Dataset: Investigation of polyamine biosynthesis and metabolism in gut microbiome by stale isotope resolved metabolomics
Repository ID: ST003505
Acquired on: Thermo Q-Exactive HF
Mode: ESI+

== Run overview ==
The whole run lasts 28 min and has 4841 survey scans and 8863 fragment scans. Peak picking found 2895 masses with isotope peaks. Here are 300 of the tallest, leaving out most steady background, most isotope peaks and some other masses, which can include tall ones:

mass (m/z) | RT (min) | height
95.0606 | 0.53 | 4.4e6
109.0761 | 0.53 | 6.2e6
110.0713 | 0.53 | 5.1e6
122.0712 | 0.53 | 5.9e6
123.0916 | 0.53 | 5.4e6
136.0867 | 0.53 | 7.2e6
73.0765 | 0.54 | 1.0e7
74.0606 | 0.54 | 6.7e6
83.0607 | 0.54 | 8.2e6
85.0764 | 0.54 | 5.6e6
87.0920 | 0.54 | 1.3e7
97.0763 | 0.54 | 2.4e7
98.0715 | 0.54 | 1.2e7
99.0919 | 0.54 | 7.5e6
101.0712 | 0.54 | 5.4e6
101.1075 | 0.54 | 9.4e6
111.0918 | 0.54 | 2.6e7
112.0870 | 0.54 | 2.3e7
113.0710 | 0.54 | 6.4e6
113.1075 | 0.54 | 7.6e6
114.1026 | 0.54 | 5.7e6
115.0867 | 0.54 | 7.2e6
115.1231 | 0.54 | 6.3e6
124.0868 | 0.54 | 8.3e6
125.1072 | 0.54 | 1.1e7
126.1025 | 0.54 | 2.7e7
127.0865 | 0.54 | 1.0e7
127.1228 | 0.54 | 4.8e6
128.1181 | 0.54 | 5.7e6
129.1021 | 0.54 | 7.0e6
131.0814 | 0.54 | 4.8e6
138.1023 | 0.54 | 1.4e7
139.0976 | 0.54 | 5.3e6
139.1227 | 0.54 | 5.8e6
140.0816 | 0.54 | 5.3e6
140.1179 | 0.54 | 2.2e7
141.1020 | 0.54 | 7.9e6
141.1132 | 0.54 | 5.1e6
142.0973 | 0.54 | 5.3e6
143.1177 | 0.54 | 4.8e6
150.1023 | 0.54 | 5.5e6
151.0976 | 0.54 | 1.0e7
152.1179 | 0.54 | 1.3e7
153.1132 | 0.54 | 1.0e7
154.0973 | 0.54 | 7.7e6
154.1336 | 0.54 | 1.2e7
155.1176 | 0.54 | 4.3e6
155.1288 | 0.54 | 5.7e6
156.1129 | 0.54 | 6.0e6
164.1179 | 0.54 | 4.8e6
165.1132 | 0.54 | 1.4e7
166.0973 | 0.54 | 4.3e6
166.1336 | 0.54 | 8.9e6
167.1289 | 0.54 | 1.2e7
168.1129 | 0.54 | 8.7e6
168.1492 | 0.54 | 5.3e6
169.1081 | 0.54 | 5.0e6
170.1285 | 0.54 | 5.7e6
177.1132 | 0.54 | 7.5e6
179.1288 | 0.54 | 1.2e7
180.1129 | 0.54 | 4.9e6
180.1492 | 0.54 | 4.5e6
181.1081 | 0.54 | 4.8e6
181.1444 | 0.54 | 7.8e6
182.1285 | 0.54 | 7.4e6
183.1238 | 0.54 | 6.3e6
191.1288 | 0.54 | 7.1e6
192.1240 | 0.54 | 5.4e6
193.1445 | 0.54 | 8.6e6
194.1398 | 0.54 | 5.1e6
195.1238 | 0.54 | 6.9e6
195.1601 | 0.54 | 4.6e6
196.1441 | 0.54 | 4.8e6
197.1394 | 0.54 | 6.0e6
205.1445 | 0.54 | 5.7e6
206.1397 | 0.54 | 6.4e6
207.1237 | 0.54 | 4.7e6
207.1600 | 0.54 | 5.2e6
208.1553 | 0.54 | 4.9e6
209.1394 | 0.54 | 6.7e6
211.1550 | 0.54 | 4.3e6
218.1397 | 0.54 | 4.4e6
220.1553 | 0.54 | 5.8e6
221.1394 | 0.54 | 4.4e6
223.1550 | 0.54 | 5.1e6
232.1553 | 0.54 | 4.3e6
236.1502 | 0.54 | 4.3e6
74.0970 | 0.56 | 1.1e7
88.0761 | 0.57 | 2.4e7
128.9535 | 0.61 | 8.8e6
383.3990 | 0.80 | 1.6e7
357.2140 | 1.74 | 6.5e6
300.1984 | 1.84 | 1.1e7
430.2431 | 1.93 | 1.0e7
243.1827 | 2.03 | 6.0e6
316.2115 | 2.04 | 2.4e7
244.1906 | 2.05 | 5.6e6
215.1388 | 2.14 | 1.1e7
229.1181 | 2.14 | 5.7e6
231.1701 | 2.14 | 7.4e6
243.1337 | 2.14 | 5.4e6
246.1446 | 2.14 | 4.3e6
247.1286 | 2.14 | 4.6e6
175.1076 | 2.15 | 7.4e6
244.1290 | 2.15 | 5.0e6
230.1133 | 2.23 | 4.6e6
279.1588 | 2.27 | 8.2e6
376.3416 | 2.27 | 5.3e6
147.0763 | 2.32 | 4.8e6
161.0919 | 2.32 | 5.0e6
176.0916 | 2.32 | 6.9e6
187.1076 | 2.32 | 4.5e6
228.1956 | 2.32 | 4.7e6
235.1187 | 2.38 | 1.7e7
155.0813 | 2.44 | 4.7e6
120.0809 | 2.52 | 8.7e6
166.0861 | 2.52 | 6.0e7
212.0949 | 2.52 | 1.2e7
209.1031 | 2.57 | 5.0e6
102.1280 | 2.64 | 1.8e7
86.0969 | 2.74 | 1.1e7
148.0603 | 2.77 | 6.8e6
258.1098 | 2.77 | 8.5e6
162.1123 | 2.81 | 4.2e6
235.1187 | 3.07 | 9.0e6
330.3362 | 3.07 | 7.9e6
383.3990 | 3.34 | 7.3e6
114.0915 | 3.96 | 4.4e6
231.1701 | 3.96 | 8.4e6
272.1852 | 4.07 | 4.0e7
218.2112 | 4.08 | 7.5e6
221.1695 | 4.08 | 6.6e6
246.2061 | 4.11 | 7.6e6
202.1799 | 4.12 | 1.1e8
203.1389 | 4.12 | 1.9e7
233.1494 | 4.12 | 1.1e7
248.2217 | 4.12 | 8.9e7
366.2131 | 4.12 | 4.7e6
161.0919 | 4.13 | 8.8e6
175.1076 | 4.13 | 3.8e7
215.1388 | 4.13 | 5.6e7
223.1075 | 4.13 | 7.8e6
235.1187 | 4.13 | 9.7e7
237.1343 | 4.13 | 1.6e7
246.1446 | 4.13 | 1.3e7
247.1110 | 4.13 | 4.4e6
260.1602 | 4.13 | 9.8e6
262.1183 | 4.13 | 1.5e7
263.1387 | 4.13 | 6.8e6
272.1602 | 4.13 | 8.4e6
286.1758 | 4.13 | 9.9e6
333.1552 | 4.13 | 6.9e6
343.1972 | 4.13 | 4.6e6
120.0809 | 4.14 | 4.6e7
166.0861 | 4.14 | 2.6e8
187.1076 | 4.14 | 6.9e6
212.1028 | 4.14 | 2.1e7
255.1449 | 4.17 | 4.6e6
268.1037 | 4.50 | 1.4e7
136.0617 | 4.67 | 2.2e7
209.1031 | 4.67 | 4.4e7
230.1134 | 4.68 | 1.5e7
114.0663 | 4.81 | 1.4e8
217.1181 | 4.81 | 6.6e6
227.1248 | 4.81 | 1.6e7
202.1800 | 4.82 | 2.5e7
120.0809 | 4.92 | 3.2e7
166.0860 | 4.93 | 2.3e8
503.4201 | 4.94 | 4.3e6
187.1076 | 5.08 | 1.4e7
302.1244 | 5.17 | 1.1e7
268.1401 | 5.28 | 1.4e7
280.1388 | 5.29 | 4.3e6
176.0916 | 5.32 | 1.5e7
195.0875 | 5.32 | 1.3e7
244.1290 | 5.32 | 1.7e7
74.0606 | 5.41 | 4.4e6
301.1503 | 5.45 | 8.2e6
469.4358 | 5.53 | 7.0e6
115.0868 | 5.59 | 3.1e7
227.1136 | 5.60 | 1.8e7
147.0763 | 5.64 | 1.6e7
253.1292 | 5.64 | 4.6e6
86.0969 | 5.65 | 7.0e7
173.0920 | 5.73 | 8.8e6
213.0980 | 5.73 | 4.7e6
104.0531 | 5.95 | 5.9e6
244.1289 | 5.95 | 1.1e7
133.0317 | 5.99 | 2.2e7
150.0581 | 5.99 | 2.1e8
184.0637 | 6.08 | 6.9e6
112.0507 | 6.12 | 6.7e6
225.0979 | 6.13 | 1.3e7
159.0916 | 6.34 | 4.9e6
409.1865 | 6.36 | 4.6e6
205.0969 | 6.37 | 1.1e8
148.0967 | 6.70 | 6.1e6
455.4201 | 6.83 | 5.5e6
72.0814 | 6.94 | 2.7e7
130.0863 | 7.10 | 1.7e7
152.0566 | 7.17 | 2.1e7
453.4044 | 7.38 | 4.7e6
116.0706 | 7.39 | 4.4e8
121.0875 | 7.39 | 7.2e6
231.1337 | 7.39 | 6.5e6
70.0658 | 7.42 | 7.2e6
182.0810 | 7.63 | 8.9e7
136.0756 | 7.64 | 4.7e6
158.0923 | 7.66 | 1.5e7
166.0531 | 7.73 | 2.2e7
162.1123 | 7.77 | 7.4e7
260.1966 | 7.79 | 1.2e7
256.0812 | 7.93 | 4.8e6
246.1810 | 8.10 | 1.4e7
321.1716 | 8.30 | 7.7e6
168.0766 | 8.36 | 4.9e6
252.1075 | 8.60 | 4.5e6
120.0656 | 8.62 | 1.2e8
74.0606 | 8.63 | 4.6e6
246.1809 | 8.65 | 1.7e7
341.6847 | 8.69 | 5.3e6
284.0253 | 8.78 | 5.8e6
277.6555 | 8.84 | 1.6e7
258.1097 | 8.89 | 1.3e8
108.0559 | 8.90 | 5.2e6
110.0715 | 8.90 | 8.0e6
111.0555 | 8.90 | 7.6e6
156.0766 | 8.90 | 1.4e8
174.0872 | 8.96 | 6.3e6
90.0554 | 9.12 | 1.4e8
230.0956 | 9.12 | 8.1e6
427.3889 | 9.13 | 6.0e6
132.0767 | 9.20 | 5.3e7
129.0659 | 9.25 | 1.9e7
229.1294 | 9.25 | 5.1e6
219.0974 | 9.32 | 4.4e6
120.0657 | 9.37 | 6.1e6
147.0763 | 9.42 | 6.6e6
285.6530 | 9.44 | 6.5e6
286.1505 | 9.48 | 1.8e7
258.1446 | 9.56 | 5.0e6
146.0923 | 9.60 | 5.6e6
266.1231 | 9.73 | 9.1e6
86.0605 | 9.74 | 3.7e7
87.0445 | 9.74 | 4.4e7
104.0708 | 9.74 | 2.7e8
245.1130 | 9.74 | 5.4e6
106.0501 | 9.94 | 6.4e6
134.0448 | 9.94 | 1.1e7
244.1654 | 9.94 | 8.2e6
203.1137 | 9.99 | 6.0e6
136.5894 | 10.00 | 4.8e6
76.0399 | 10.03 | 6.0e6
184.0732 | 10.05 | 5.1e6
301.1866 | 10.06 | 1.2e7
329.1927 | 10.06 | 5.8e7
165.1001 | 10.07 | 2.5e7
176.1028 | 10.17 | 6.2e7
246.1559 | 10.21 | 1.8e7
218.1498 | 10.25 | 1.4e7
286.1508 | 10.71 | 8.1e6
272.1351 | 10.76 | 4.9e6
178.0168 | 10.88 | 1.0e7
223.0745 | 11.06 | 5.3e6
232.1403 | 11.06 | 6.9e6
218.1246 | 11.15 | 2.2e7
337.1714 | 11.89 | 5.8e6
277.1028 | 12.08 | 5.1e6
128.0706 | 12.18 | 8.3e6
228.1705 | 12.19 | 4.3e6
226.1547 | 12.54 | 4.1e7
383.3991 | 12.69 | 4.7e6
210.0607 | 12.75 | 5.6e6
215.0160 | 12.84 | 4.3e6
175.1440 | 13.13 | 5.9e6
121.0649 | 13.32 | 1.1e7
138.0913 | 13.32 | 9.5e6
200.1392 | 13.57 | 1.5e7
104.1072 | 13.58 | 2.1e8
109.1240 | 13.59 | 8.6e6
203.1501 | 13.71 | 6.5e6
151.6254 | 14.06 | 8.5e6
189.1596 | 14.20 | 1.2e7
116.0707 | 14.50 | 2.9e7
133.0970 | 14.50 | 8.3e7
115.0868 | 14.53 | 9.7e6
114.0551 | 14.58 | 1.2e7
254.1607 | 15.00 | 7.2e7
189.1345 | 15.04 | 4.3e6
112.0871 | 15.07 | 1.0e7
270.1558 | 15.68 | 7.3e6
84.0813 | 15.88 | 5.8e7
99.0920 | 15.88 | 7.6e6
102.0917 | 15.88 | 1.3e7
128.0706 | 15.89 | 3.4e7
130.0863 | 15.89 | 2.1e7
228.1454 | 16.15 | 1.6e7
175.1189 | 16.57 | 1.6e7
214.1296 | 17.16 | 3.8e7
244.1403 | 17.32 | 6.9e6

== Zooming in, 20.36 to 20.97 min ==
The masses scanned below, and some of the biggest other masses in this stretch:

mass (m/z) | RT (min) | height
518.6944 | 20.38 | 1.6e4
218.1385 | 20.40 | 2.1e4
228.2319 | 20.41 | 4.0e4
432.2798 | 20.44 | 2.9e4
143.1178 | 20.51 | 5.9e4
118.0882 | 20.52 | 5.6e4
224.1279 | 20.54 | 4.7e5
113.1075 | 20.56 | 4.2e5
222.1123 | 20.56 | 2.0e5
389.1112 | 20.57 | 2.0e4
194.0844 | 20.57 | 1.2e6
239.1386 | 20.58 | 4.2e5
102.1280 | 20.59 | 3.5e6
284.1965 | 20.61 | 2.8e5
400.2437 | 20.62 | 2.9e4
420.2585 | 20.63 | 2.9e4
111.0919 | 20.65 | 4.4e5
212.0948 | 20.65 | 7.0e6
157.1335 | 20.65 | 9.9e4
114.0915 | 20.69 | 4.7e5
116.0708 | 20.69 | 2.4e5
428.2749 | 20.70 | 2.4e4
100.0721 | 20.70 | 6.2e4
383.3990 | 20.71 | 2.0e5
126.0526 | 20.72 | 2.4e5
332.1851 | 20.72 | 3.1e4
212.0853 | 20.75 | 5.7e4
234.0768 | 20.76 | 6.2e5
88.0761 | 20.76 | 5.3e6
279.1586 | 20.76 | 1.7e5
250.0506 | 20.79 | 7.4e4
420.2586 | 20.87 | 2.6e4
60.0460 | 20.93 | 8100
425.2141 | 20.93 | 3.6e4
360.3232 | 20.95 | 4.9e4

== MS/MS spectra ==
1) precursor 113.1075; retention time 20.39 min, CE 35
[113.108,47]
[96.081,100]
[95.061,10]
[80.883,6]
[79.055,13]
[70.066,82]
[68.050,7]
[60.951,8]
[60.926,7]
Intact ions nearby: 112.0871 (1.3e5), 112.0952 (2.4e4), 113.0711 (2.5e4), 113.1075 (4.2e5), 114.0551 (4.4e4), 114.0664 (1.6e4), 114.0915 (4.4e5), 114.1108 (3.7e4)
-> C6H13N2+; most likely C6H12N2 as [M+H]+. No structure assigned.
Assigned peaks:
- m/z 68.050 C4H6N+ loss of C2H7N
- m/z 70.066 C4H8N+ loss of C2H5N
- m/z 96.081 C6H10N+ loss of NH3
- m/z 113.108 precursor

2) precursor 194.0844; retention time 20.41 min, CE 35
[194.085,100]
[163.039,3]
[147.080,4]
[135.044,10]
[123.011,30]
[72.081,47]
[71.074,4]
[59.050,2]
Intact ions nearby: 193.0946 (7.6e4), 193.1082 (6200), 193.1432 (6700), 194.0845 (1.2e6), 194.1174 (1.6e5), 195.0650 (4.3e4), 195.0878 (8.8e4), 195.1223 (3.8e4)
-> [M+H-H2O]+ of C7H17NO4S; a weak lead is 3-[2-hydroxypropyl(methyl)amino]propane-1-sulfonic acid, CC(O)CN(C)CCCS(=O)(=O)O or something close to it.
Ranked candidates for C7H17NO4S [M+H-H2O]+:
- 3-[2-hydroxypropyl(methyl)amino]propane-1-sulfonic acid, CC(O)CN(C)CCCS(=O)(=O)O 0.27
- C[N+](C)(CCO)CCCS(=O)(=O)[O-] 0.03
- none of these 0.70
Assigned peaks:
- m/z 59.050 C3H7O+ loss of C4H9NO2S
- m/z 72.081 C4H10N+ loss of C3H6O3S
- m/z 123.011 C3H7O3S+ loss of C4H9N
- m/z 194.085 precursor

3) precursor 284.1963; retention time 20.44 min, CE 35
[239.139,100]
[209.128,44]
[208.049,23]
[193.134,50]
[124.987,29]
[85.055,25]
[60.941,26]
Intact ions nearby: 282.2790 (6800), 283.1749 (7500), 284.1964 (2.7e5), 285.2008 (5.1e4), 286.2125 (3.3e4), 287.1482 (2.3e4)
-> Losses from the precursor: C2H7N to 239.139, C3H9NO2 to 193.134.

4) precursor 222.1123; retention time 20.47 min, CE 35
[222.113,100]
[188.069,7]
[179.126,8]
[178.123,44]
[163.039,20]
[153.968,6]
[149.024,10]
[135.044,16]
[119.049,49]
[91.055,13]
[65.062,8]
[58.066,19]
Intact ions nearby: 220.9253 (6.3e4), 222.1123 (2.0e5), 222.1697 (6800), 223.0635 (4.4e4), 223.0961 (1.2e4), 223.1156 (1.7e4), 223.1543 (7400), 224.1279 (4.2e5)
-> Ion formula C12H16NO3+; adduct and structure open.
Ranked candidates for C12H16NO3 [M]+:
- C[N+](C)(C)CC(=O)c1ccc(C(=O)O)cc1 (in silico) 0.09
- C[N+](C)(C)C(C(=O)O)C(=O)c1ccccc1 (in silico) 0.07
- none of these 0.84
Assigned peaks:
- m/z 58.066 C3H8N+ loss of C9H8O3
- m/z 91.055 C7H7+ loss of C5H9NO3
- m/z 119.049 C8H7O+ loss of C4H9NO2
- m/z 135.044 C8H7O2+ loss of C4H9NO
- m/z 149.024 C8H5O3+ loss of C4H11N
- m/z 163.039 C9H7O3+ loss of C3H9N
- m/z 178.123 C11H16NO+ loss of CO2
- m/z 222.113 precursor

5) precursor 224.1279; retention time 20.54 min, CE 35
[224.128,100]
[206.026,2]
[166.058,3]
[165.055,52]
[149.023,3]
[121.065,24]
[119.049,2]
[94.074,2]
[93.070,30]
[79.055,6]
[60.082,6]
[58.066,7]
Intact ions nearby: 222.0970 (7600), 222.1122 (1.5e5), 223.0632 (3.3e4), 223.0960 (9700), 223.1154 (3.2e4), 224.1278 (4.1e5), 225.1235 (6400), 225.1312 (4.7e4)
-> Ion formula C12H18NO3+; adduct and structure open.
Assigned peaks:
- m/z 58.066 C3H8N+ loss of C9H10O3
- m/z 60.082 C3H10N+ loss of C9H8O3
- m/z 79.055 C6H7+ loss of C6H11NO3
- m/z 93.070 C7H9+ loss of C5H9NO3
- m/z 119.049 C8H7O+ loss of C4H11NO2
- m/z 121.065 C8H9O+ loss of C4H9NO2
- m/z 165.055 C9H9O3+ loss of C3H9N
- m/z 224.128 precursor

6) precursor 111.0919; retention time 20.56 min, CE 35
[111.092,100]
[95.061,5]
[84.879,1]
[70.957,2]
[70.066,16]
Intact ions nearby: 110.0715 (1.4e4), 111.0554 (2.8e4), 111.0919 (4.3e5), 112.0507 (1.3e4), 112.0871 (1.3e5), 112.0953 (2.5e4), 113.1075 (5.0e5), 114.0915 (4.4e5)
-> Ion formula C6H11N2+; adduct and structure open.
Assigned peaks:
- m/z 70.066 C4H8N+ loss of C2H3N
- m/z 95.061 C5H7N2+ loss of CH4
- m/z 111.092 precursor

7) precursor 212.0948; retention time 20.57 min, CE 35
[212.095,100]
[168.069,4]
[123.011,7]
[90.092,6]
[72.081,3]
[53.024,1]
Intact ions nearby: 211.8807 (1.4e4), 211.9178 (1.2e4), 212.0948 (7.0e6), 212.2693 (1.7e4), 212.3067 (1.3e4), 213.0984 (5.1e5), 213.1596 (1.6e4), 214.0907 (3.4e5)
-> Ion formula C7H18NO4S+; adduct and structure open.
Assigned peaks:
- m/z 72.081 C4H10N+ loss of C3H8O4S
- m/z 90.092 C4H12NO+ loss of C3H6O3S
- m/z 123.011 C3H7O3S+ loss of C4H11NO
- m/z 168.069 C5H14NO3S+ loss of C2H4O
- m/z 212.095 precursor

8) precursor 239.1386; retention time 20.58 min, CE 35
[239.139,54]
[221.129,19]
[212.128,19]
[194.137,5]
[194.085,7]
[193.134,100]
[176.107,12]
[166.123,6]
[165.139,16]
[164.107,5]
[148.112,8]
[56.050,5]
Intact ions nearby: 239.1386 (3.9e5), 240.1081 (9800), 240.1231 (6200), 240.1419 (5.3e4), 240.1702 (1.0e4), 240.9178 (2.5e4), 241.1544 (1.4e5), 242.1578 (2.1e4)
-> Ion formula C12H19N2O3+; adduct and structure open. Likely class: Carboxylic acids and derivatives.
Assigned peaks:
- m/z 56.050 C3H6N+ loss of C9H13NO3
- m/z 148.112 C10H14N+ loss of C2H5NO3
- m/z 164.107 C10H14NO+ loss of C2H5NO2
- m/z 165.139 C10H17N2+ loss of C2H2O3
- m/z 166.123 C10H16NO+ loss of C2H3NO2
- m/z 176.107 C11H14NO+ loss of CH5NO2
- m/z 193.134 C11H17N2O+ loss of CH2O2
- m/z 212.128 C11H18NO3+ loss of HCN
- m/z 221.129 C12H17N2O2+ loss of H2O
- m/z 239.139 precursor

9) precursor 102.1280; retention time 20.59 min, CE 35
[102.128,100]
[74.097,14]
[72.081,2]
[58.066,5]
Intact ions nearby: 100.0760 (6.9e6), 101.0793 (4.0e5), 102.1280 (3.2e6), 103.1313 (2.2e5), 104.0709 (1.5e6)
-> C6H16N+; most likely C6H15N as [M+H]+. No structure assigned. Likely class: Organonitrogen compounds.
Ranked candidates for C6H15N [M+H]+:
- Triethylamine, CCN(CC)CC 0.45
- none of these 0.55
Assigned peaks:
- m/z 58.066 C3H8N+ loss of C3H8
- m/z 72.081 C4H10N+ loss of C2H6
- m/z 74.097 C4H12N+ loss of C2H4
- m/z 102.128 precursor

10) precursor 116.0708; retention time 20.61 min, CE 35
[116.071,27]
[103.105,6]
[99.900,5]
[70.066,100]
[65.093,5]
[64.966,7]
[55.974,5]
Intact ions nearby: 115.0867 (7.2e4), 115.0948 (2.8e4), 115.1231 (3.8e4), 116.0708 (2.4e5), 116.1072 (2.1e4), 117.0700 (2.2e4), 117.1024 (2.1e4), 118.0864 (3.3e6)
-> Ion formula C5H10NO2+; adduct and structure open.
Ranked candidates for C5H9NO2 [M+H]+:
- Proline, O=C(O)C1CCCN1 0.19
- none of these 0.81
Assigned peaks:
- m/z 70.066 C4H8N+ loss of CH2O2
- m/z 116.071 precursor

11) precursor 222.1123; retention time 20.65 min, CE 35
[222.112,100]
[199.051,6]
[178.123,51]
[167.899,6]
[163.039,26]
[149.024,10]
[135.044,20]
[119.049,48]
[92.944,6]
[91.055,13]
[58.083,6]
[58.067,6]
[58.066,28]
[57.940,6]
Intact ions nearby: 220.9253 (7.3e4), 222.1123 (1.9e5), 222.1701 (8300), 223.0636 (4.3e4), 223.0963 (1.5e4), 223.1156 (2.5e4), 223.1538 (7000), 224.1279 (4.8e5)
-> Ion formula C12H16NO3+; adduct and structure open.
Ranked candidates for C12H16NO3 [M]+:
- C[N+](C)(C)CC(=O)c1ccc(C(=O)O)cc1 (in silico) 0.09
- C[N+](C)(C)C(C(=O)O)C(=O)c1ccccc1 (in silico) 0.07
- none of these 0.84
Assigned peaks:
- m/z 58.066 C3H8N+ loss of C9H8O3
- m/z 91.055 C7H7+ loss of C5H9NO3
- m/z 119.049 C8H7O+ loss of C4H9NO2
- m/z 135.044 C8H7O2+ loss of C4H9NO
- m/z 149.024 C8H5O3+ loss of C4H11N
- m/z 163.039 C9H7O3+ loss of C3H9N
- m/z 178.123 C11H16NO+ loss of CO2
- m/z 222.112 precursor

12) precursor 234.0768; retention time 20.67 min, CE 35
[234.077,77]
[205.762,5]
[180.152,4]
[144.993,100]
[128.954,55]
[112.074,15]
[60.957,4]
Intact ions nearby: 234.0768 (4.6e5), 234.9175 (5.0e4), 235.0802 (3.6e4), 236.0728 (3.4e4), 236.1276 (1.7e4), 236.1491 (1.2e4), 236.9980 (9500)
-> Tentative composition C7H17NNaO4S+. Likely class: Organic sulfonic acids and derivatives.
Ranked candidates for C7H17NO4S [M+Na]+:
- C[N+](C)(CCO)CCCS(=O)(=O)[O-] 0.49
- none of these 0.51
Assigned peaks:
- m/z 112.074 C4H11NNaO+ loss of C3H6O3S
- m/z 144.993 C3H6NaO3S+ loss of C4H11NO
- m/z 234.077 precursor

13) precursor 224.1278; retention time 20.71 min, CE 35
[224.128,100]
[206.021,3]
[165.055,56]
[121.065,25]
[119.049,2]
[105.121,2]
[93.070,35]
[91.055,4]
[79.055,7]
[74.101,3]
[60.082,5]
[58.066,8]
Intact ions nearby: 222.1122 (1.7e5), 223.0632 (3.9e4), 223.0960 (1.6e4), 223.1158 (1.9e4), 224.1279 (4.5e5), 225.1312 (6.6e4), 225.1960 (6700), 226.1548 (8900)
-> Ion formula C12H18NO3+; adduct and structure open.
Ranked candidates for C12H18NO3 [M]+:
- tyrosine betaine, C[N+](C)(C)C(Cc1ccc(O)cc1)C(=O)O 0.10
- C[N+](C)(C)CC(OC(=O)O)c1ccccc1 (in silico) 0.05
- none of these 0.85
Assigned peaks:
- m/z 58.066 C3H8N+ loss of C9H10O3
- m/z 60.082 C3H10N+ loss of C9H8O3
- m/z 79.055 C6H7+ loss of C6H11NO3
- m/z 91.055 C7H7+ loss of C5H11NO3
- m/z 93.070 C7H9+ loss of C5H9NO3
- m/z 119.049 C8H7O+ loss of C4H11NO2
- m/z 121.065 C8H9O+ loss of C4H9NO2
- m/z 165.055 C9H9O3+ loss of C3H9N
- m/z 224.128 precursor

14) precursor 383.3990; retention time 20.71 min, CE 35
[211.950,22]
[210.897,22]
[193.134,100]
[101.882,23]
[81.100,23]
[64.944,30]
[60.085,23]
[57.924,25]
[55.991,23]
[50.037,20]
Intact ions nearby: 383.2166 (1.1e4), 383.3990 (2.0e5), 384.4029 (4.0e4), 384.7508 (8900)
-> Ranked ion formulas (unconfirmed): C24H51N2O+ 0.15.

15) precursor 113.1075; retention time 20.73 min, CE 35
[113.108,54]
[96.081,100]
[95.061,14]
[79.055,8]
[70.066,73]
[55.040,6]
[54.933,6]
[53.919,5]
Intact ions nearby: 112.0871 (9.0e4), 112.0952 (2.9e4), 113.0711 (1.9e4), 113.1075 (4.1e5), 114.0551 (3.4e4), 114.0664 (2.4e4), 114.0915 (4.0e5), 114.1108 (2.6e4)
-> C6H13N2+; most likely C6H12N2 as [M+H]+. No structure assigned.
Assigned peaks:
- m/z 70.066 C4H8N+ loss of C2H5N
- m/z 96.081 C6H10N+ loss of NH3
- m/z 113.108 precursor

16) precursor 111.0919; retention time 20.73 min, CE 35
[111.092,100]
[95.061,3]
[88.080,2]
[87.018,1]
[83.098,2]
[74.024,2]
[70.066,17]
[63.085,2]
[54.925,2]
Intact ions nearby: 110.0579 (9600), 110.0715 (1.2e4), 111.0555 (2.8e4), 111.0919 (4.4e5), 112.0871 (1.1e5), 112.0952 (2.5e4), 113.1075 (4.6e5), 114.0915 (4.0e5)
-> Ion formula C6H11N2+; adduct and structure open. A better scan would help confirm this.
Assigned peaks:
- m/z 70.066 C4H8N+ loss of C2H3N
- m/z 95.061 C5H7N2+ loss of CH4
- m/z 111.092 precursor

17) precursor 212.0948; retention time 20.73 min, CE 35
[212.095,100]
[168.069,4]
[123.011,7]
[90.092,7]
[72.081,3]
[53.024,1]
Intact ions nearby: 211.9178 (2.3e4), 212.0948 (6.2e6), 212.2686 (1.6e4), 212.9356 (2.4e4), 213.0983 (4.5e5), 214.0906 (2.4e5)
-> Ion formula C7H18NO4S+; adduct and structure open. Likely class: Organic sulfonic acids and derivatives.
Assigned peaks:
- m/z 72.081 C4H10N+ loss of C3H8O4S
- m/z 90.092 C4H12NO+ loss of C3H6O3S
- m/z 123.011 C3H7O3S+ loss of C4H11NO
- m/z 168.069 C5H14NO3S+ loss of C2H4O
- m/z 212.095 precursor

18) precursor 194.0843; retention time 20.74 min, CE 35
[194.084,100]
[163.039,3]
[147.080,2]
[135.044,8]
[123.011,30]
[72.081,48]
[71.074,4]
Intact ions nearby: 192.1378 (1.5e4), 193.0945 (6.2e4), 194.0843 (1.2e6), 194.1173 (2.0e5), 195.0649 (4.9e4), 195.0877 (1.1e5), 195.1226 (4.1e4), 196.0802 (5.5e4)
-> [M+H-H2O]+ of C7H17NO4S; a weak lead is 3-[2-hydroxypropyl(methyl)amino]propane-1-sulfonic acid, CC(O)CN(C)CCCS(=O)(=O)O or something close to it.
Ranked candidates for C7H17NO4S [M+H-H2O]+:
- 3-[2-hydroxypropyl(methyl)amino]propane-1-sulfonic acid, CC(O)CN(C)CCCS(=O)(=O)O 0.27
- C[N+](C)(CCO)CCCS(=O)(=O)[O-] 0.03
- none of these 0.70
Assigned peaks:
- m/z 72.081 C4H10N+ loss of C3H6O3S
- m/z 123.011 C3H7O3S+ loss of C4H9N
- m/z 194.084 precursor

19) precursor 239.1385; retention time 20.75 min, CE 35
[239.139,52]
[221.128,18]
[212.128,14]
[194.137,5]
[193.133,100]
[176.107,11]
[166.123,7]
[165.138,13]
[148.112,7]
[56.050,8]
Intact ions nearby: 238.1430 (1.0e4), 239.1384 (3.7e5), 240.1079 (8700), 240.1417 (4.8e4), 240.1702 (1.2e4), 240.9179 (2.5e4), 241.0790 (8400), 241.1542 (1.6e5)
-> Ion formula C12H19N2O3+; adduct and structure open.
Assigned peaks:
- m/z 56.050 C3H6N+ loss of C9H13NO3
- m/z 148.112 C10H14N+ loss of C2H5NO3
- m/z 165.138 C10H17N2+ loss of C2H2O3
- m/z 166.123 C10H16NO+ loss of C2H3NO2
- m/z 176.107 C11H14NO+ loss of CH5NO2
- m/z 193.133 C11H17N2O+ loss of CH2O2
- m/z 212.128 C11H18NO3+ loss of HCN
- m/z 221.128 C12H17N2O2+ loss of H2O
- m/z 239.139 precursor

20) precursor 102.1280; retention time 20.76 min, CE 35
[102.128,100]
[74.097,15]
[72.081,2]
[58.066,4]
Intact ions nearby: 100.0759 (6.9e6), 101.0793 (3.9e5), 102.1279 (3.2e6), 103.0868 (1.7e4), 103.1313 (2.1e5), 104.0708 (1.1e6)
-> C6H16N+; most likely C6H15N as [M+H]+. No structure assigned. Likely class: Organonitrogen compounds.
Ranked candidates for C6H15N [M+H]+:
- Triethylamine, CCN(CC)CC 0.45
- none of these 0.55
Assigned peaks:
- m/z 58.066 C3H8N+ loss of C3H8
- m/z 72.081 C4H10N+ loss of C2H6
- m/z 74.097 C4H12N+ loss of C2H4
- m/z 102.128 precursor

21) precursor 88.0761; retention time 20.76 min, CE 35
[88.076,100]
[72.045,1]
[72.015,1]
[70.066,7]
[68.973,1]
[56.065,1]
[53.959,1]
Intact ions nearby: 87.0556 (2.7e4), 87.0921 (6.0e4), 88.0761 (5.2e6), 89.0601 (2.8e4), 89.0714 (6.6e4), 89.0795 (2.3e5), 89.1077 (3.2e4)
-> Losses from the precursor: H2O to 70.066. Low-mass fragments fit 72.045 C3H6NO+, 70.066 C4H8N+. Possible markers: 70.066 (proline immonium).

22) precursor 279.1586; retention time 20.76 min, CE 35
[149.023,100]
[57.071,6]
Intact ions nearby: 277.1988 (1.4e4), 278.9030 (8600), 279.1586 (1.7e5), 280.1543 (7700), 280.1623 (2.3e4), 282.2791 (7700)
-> [M+H]+ of C16H22O4; a weak lead is Dibutyl phthalate, CCCCOC(=O)c1ccccc1C(=O)OCCCC or something close to it. Likely class: Benzene and substituted derivatives.
Assigned peaks:
- m/z 57.071 C4H9+
- m/z 149.023 C8H5O3+ loss of C8H18O

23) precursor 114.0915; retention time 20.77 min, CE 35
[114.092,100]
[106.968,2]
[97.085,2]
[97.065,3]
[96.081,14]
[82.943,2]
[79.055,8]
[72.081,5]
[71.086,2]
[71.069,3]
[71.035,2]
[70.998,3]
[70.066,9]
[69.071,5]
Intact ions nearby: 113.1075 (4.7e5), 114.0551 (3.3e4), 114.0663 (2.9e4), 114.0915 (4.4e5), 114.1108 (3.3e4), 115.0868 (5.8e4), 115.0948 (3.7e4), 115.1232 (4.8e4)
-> C6H12NO+; most likely C6H11NO as [M+H]+. No structure assigned.
Ranked candidates for C6H13NO2 [M+H-H2O]+:
- Aminocaproic acid, NCCCCCC(=O)O 0.08
- Leucine, CC(C)CC(N)C(=O)O 0.03
- none of these 0.89
Assigned peaks:
- m/z 69.071 C5H9+ loss of CH3NO
- m/z 70.066 C4H8N+ loss of C2H4O
- m/z 71.086 C5H11+ loss of HNCO
- m/z 72.081 C4H10N+ loss of C2H2O
- m/z 79.055 C6H7+ loss of H2O + NH3
- m/z 96.081 C6H10N+ loss of H2O
- m/z 97.065 C6H9O+ loss of NH3
- m/z 114.092 precursor

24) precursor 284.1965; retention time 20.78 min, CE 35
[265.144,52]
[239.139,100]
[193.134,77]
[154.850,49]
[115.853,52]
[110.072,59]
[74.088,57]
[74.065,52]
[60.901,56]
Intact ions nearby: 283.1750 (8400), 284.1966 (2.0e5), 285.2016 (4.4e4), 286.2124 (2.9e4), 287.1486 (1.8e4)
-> Tentative composition C14H26N3O3+. Some main peaks are unassigned, so the spectrum may be mixed.

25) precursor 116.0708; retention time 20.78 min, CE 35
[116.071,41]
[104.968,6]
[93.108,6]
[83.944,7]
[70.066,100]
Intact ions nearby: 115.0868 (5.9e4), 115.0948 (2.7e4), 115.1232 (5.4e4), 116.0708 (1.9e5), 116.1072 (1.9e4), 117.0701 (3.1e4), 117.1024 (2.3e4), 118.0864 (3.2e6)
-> Ion formula C5H10NO2+; adduct and structure open.
Ranked candidates for C5H9NO2 [M+H]+:
- Proline, O=C(O)C1CCCN1 0.18
- none of these 0.82
Assigned peaks:
- m/z 70.066 C4H8N+ loss of CH2O2
- m/z 116.071 precursor

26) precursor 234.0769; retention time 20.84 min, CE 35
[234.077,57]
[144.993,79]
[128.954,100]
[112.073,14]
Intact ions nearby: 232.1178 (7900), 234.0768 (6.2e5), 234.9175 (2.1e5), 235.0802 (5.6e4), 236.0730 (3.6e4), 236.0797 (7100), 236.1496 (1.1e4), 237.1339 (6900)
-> Tentative composition C7H17NNaO4S+.

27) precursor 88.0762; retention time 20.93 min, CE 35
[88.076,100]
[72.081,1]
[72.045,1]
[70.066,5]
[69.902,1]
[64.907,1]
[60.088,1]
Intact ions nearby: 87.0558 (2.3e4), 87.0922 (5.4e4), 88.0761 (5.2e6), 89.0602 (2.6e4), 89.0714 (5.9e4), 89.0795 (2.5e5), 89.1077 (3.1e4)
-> Losses from the precursor: H2O to 70.066. Low-mass fragments fit 72.081 C4H10N+, 72.045 C3H6NO+, 70.066 C4H8N+. Possible markers: 70.066 (proline immonium).

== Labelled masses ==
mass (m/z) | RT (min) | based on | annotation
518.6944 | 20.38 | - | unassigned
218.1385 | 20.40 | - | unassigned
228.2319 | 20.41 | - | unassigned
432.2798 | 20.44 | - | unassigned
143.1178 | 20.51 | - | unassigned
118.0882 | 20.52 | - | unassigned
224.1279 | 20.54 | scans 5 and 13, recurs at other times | C12H18NO3+ (perhaps background, or a peak's tail)
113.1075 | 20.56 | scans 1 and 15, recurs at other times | probably C6H12N2 [M+H]+ (perhaps background, or a peak's tail)
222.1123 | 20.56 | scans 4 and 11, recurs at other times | C12H16NO3+ (perhaps background, or a peak's tail)
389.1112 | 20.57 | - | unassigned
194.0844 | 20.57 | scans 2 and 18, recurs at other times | tentatively 3-[2-hydroxypropyl(methyl)amino]propane-1-sulfonic acid or an isomer, C7H17NO4S [M+H-H2O]+, usually a lab contaminant (perhaps background, or a peak's tail)
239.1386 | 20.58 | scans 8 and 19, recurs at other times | C12H19N2O3+ (perhaps background, or a peak's tail)
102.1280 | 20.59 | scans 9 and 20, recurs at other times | probably C6H15N [M+H]+ (perhaps background, or a peak's tail)
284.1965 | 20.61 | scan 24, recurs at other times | tentatively C14H26N3O3+ (the spectrum may be mixed) (perhaps background, or a peak's tail)
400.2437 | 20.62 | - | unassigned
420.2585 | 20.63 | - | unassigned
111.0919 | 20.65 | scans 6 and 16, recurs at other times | C6H11N2+ (perhaps background, or a peak's tail)
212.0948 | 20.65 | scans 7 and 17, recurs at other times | C7H18NO4S+ (perhaps background, or a peak's tail)
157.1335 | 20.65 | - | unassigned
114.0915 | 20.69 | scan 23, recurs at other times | probably C6H11NO [M+H]+ (perhaps background, or a peak's tail)
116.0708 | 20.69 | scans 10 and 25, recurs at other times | C5H10NO2+ (perhaps background, or a peak's tail)
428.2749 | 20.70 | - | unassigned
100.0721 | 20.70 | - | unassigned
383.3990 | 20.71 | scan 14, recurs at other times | unassigned (perhaps background, or a peak's tail)
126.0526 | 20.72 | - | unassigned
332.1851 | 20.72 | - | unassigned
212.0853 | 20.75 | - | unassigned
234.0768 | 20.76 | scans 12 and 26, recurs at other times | tentatively C7H17NNaO4S+ (perhaps background, or a peak's tail)
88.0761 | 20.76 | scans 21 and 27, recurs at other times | unassigned (perhaps background, or a peak's tail)
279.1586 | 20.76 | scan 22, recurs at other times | tentatively Dibutyl phthalate or an isomer, C16H22O4 [M+H]+, usually a lab contaminant (perhaps background, or a peak's tail)
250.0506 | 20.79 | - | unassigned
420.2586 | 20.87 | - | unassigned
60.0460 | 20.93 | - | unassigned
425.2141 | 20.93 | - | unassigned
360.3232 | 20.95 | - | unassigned